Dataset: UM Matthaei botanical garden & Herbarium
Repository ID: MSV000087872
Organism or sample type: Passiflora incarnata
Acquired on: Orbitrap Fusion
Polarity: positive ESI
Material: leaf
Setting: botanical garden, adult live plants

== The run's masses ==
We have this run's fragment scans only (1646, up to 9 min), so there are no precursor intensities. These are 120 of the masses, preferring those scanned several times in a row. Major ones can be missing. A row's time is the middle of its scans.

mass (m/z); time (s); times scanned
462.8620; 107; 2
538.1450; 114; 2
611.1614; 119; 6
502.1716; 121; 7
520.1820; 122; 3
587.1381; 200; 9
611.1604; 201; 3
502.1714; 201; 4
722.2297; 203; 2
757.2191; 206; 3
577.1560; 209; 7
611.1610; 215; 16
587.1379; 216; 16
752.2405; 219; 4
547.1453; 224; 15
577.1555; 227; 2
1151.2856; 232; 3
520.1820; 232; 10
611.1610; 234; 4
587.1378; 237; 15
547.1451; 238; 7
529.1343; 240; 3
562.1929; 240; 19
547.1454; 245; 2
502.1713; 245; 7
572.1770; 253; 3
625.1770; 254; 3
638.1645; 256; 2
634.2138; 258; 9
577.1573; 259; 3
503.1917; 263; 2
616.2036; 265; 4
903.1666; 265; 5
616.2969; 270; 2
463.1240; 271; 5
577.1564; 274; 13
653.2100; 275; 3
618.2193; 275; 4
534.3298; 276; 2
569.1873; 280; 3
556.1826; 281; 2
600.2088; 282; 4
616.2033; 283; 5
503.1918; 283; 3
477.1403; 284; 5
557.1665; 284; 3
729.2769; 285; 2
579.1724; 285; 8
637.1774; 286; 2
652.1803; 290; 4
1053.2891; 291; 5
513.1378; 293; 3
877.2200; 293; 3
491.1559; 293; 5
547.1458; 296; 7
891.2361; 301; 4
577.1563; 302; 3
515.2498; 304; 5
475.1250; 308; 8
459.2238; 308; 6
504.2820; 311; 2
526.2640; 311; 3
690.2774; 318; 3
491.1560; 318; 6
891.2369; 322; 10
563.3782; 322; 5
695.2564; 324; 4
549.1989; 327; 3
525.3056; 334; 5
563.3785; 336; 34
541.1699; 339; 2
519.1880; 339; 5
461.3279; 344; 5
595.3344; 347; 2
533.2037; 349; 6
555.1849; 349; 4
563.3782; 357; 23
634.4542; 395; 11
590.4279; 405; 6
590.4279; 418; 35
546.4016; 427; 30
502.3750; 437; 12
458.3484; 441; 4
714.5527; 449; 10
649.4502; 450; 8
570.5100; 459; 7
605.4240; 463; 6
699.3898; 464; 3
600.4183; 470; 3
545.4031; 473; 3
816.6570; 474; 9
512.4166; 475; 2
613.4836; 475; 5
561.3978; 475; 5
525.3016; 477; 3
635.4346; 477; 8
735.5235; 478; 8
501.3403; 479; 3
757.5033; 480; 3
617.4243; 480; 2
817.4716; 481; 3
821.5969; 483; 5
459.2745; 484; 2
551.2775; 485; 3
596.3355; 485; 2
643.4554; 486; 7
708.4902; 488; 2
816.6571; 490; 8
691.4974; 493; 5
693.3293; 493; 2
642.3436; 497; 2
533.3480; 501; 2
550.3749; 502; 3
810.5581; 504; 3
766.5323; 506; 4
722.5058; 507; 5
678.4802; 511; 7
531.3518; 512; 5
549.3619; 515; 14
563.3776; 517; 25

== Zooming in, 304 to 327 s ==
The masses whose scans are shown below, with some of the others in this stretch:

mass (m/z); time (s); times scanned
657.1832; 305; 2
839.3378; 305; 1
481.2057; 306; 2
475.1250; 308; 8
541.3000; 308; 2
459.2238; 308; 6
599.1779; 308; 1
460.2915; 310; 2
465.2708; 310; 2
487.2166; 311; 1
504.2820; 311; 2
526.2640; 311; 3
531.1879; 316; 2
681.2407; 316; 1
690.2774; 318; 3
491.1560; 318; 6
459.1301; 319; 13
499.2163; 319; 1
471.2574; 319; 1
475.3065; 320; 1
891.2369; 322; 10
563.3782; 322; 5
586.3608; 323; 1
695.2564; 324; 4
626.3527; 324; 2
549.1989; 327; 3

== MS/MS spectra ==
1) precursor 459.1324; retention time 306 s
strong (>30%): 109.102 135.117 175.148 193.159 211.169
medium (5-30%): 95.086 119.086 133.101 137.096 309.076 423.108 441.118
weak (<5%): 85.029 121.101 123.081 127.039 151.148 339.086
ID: By mass alone: 137.096 C9H13O+, 135.117 C10H15+, 133.101 C10H13+, 119.086 C9H11+, 109.102 C8H13+. Formula candidates: C20H27O10S+ 0.51; C21H23N4O6S+ 0.08. If right, neutral C20H26O10S, [M+H]+. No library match.

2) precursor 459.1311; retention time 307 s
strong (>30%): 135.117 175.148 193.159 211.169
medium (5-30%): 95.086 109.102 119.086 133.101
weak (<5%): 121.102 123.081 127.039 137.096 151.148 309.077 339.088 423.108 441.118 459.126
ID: Tentative composition C23H23O10+. A better scan would help confirm this.

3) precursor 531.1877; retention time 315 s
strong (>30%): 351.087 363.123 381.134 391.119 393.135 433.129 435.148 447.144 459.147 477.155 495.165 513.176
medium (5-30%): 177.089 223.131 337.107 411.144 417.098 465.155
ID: Neutral losses: H2O to 513.176, 3 H2O to 477.155. Tentative composition C27H31O11+. A better scan would help confirm this. Confidence 0.58.

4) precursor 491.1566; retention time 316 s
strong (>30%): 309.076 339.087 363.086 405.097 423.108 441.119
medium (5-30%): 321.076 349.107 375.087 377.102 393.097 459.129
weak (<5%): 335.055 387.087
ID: Neutral losses: CH4O to 459.129. Ion C24H27O11+, likely [M+H]+ of C24H26O11; structure open. Confidence 0.78.

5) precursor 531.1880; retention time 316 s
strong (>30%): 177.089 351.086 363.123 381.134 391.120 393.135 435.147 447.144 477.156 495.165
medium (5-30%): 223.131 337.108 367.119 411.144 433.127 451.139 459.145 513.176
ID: Neutral losses: H2O to 513.176, 3 H2O to 477.156. Tentative composition C27H31O11+. A better scan would help confirm this. Confidence 0.58.

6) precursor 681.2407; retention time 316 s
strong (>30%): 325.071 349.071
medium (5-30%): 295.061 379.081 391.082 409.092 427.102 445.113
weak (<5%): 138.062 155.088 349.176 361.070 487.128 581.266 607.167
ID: Tentative composition C32H41O16+. A better scan would help confirm this. Confidence 0.69.

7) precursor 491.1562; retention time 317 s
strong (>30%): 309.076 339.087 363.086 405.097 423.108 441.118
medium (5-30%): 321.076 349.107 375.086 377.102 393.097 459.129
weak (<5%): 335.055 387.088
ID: Neutral losses: CH4O to 459.129. Ion C24H27O11+, likely [M+H]+ of C24H26O11; structure open. Confidence 0.78.

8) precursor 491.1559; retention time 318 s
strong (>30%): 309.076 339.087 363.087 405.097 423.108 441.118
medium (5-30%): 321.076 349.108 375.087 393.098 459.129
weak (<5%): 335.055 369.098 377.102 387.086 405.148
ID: Neutral losses: CH4O to 459.129. Assigned product ions: 441.118 C23H21O9+, 423.108 C23H19O8+, 405.097 C23H17O7+, 363.087 C21H15O6+, 339.087 C19H15O6+, 309.076 C18H13O5+. Ion C24H27O11+, likely [M+H]+ of C24H26O11; structure open. Confidence 0.78.

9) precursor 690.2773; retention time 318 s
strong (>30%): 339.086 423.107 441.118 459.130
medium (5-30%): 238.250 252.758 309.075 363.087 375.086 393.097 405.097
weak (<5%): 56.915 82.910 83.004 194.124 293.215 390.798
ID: Tentative composition C34H44NO14+. A better scan would help confirm this. Confidence 0.58.

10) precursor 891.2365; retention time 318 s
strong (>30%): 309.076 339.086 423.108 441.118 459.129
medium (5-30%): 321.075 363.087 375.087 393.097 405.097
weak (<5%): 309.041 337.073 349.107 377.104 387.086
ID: Fragment formulas: 459.129 C23H23O10+, 441.118 C23H21O9+, 423.108 C23H19O8+, 309.076 C18H13O5+. Tentative composition C44H43O20+. Confidence 0.90.

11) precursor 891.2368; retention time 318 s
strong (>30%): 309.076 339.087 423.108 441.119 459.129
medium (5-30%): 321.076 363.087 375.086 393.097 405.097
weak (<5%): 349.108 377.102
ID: Tentative composition C44H43O20+. Confidence 0.90.

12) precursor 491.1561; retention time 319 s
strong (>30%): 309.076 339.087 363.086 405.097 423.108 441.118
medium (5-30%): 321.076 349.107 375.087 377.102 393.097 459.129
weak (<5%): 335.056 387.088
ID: Neutral losses: CH4O to 459.129. Ion C24H27O11+, likely [M+H]+ of C24H26O11; structure open. Confidence 0.78.

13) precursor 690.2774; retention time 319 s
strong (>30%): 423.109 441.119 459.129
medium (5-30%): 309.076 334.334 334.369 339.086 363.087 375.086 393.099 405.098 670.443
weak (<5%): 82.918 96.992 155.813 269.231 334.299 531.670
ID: Tentative composition C34H44NO14+. A better scan would help confirm this. Confidence 0.61.

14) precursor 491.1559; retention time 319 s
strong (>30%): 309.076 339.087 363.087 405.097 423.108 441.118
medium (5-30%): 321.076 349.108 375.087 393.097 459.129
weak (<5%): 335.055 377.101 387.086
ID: Neutral losses: CH4O to 459.129. Fragment formulas: 441.118 C23H21O9+, 423.108 C23H19O8+, 339.087 C19H15O6+, 309.076 C18H13O5+. Ion C24H27O11+, likely [M+H]+ of C24H26O11; structure open. Confidence 0.78.

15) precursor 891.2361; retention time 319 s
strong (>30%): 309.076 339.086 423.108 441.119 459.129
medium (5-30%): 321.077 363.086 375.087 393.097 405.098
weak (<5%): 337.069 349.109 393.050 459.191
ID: Fragments: 459.129 C23H23O10+, 441.119 C23H21O9+, 423.108 C23H19O8+, 339.086 C19H15O6+. Tentative composition C44H43O20+. Confidence 0.90.

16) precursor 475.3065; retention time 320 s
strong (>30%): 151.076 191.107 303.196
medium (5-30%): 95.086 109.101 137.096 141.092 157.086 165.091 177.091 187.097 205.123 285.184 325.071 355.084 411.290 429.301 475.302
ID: The ion is C28H43O6+. Confidence 0.99.

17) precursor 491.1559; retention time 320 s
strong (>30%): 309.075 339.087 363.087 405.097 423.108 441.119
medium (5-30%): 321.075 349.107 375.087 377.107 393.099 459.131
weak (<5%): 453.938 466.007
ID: Neutral losses: CH4O to 459.131. Ion C24H27O11+, likely [M+H]+ of C24H26O11; structure open. Confidence 0.78.

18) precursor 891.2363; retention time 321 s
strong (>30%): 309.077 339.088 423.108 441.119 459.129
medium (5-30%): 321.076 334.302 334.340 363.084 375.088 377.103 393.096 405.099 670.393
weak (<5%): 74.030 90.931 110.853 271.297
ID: Assigned ions: 459.129 C23H23O10+, 441.119 C23H21O9+, 423.108 C23H19O8+. Ion C44H43O20+, likely [M+H]+ of C44H42O20; structure open. Confidence 0.89.
Candidates for C44H42O20 [M+H]+, with the chance of each:
COc1ccc(-c2cc(=O)c3c(O)c(C4OC(CO)C(O)C(O)C4O)c(O)c(Cc4c(O)c(C5OC(CO)C(O)C(O)C5O)c(O)c5c(=O)cc(-c6ccc(O)cc6)oc45)c3o2)cc1 (in silico) 16%
COc1c(C2OC(CO)C(O)C(O)C2O)c(O)c(Cc2c(O)c(C3OC(CO)C(O)C(O)C3O)c(O)c3c(=O)cc(-c4ccc(O)cc4)oc23)c2oc(-c3ccc(O)cc3)cc(=O)c12 (in silico) 3%
something else 81%

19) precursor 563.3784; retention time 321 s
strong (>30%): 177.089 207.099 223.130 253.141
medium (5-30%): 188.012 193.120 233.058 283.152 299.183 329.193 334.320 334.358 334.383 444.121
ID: Formula candidates: C27H56NaO10+ 0.19. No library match.

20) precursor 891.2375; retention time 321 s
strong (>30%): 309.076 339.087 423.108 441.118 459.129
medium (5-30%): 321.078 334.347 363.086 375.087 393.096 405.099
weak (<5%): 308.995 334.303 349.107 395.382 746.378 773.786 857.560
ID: Ion C44H43O20+, likely [M+H]+ of C44H42O20; structure open. Confidence 0.89.
Candidates for C44H42O20 [M+H]+, with the chance of each:
COc1ccc(-c2cc(=O)c3c(O)c(C4OC(CO)C(O)C(O)C4O)c(O)c(Cc4c(O)c(C5OC(CO)C(O)C(O)C5O)c(O)c5c(=O)cc(-c6ccc(O)cc6)oc45)c3o2)cc1 (in silico) 16%
COc1c(C2OC(CO)C(O)C(O)C2O)c(O)c(Cc2c(O)c(C3OC(CO)C(O)C(O)C3O)c(O)c3c(=O)cc(-c4ccc(O)cc4)oc23)c2oc(-c3ccc(O)cc3)cc(=O)c12 (in silico) 3%
something else 81%

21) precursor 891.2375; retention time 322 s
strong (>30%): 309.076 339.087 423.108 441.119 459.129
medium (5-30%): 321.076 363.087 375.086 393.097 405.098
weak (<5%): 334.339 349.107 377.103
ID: Fragments: 441.119 C23H21O9+, 423.108 C23H19O8+. Tentative composition C44H43O20+. Confidence 0.90.

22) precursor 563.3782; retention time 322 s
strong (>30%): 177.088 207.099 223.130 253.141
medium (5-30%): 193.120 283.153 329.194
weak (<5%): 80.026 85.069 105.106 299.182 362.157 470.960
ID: Formula candidates: C27H56NaO10+ 0.14. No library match.

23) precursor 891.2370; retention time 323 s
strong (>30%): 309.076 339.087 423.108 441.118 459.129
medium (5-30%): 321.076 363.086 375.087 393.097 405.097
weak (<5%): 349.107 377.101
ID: Fragment formulas: 459.129 C23H23O10+, 441.118 C23H21O9+, 423.108 C23H19O8+. Tentative composition C44H43O20+. Confidence 0.90.

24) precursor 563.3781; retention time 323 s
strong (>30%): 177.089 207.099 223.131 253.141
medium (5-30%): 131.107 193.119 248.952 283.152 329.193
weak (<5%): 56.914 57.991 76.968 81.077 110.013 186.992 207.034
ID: By mass alone: 131.107 C7H15O2+. Formula candidates: C27H56NaO10+ 0.12. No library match.

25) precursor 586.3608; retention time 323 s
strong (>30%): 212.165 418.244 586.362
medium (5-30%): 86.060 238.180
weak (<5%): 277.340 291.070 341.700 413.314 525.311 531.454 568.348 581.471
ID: By mass alone: 86.060 C4H8NO+. Formula candidates: C30H52NO10+ 0.43. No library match.

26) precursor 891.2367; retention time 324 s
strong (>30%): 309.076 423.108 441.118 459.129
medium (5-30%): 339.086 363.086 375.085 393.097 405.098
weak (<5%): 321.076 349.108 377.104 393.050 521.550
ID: Peaks explained: 441.118 C23H21O9+, 423.108 C23H19O8+. Tentative composition C44H43O20+. Confidence 0.90.

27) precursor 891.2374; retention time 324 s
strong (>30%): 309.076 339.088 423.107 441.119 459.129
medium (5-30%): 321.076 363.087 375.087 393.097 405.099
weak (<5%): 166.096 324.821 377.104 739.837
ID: Ion C44H43O20+, likely [M+H]+ of C44H42O20; structure open. Confidence 0.90.
Candidates for C44H42O20 [M+H]+, with the chance of each:
COc1ccc(-c2cc(=O)c3c(O)c(C4OC(CO)C(O)C(O)C4O)c(O)c(Cc4c(O)c(C5OC(CO)C(O)C(O)C5O)c(O)c5c(=O)cc(-c6ccc(O)cc6)oc45)c3o2)cc1 (in silico) 16%
COc1c(C2OC(CO)C(O)C(O)C2O)c(O)c(Cc2c(O)c(C3OC(CO)C(O)C(O)C3O)c(O)c3c(=O)cc(-c4ccc(O)cc4)oc23)c2oc(-c3ccc(O)cc3)cc(=O)c12 (in silico) 3%
something else 81%

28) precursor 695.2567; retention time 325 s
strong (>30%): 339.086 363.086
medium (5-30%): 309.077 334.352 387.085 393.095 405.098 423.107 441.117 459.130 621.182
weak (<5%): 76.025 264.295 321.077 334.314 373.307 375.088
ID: Formula candidates: C37H40N2NaO10+ 0.16. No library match.

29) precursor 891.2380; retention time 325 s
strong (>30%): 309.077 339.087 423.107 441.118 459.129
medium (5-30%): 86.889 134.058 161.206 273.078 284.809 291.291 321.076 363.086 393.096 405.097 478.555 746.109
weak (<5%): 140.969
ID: Ion C44H43O20+, likely [M+H]+ of C44H42O20; structure open. Confidence 0.89.
Candidates for C44H42O20 [M+H]+, with the chance of each:
COc1ccc(-c2cc(=O)c3c(O)c(C4OC(CO)C(O)C(O)C4O)c(O)c(Cc4c(O)c(C5OC(CO)C(O)C(O)C5O)c(O)c5c(=O)cc(-c6ccc(O)cc6)oc45)c3o2)cc1 (in silico) 16%
COc1c(C2OC(CO)C(O)C(O)C2O)c(O)c(Cc2c(O)c(C3OC(CO)C(O)C(O)C3O)c(O)c3c(=O)cc(-c4ccc(O)cc4)oc23)c2oc(-c3ccc(O)cc3)cc(=O)c12 (in silico) 3%
something else 81%

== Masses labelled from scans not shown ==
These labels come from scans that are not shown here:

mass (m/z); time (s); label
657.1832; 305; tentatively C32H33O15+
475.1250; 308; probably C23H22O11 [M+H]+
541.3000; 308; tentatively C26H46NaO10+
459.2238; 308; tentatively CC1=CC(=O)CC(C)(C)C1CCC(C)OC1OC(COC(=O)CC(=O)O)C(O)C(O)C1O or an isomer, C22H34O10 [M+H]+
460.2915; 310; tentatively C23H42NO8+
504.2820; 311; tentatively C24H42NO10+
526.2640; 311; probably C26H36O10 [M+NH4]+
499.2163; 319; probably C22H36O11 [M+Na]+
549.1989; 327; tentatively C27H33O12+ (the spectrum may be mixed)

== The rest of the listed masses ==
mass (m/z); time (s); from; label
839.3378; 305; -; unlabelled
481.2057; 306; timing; probably [M+Na]+ of the molecule that gives 459.2238 (C22H34O10)
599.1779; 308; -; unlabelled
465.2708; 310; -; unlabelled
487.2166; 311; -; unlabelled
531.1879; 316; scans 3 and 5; tentatively C27H31O11+
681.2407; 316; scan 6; tentatively C32H41O16+
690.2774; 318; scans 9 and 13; tentatively C34H44NO14+
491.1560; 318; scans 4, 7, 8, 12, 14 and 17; probably C24H26O11 [M+H]+
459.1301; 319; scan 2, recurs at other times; tentatively C23H23O10+ (perhaps background, or a peak's tail)
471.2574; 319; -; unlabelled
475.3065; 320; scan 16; C28H43O6+
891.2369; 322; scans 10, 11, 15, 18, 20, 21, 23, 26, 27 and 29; probably C44H42O20 [M+H]+
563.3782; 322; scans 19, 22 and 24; unlabelled
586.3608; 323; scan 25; unlabelled
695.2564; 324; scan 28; unlabelled
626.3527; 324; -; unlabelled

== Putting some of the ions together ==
- At 308 s, 2 masses probably come from one molecule, tentatively CC1=CC(=O)CC(C)(C)C1CCC(C)OC1OC(COC(=O)CC(=O)O)C(O)C(O)C1O or an isomer (C22H34O10): 459.2238 [M+H]+ and 481.2057 [M+Na]+.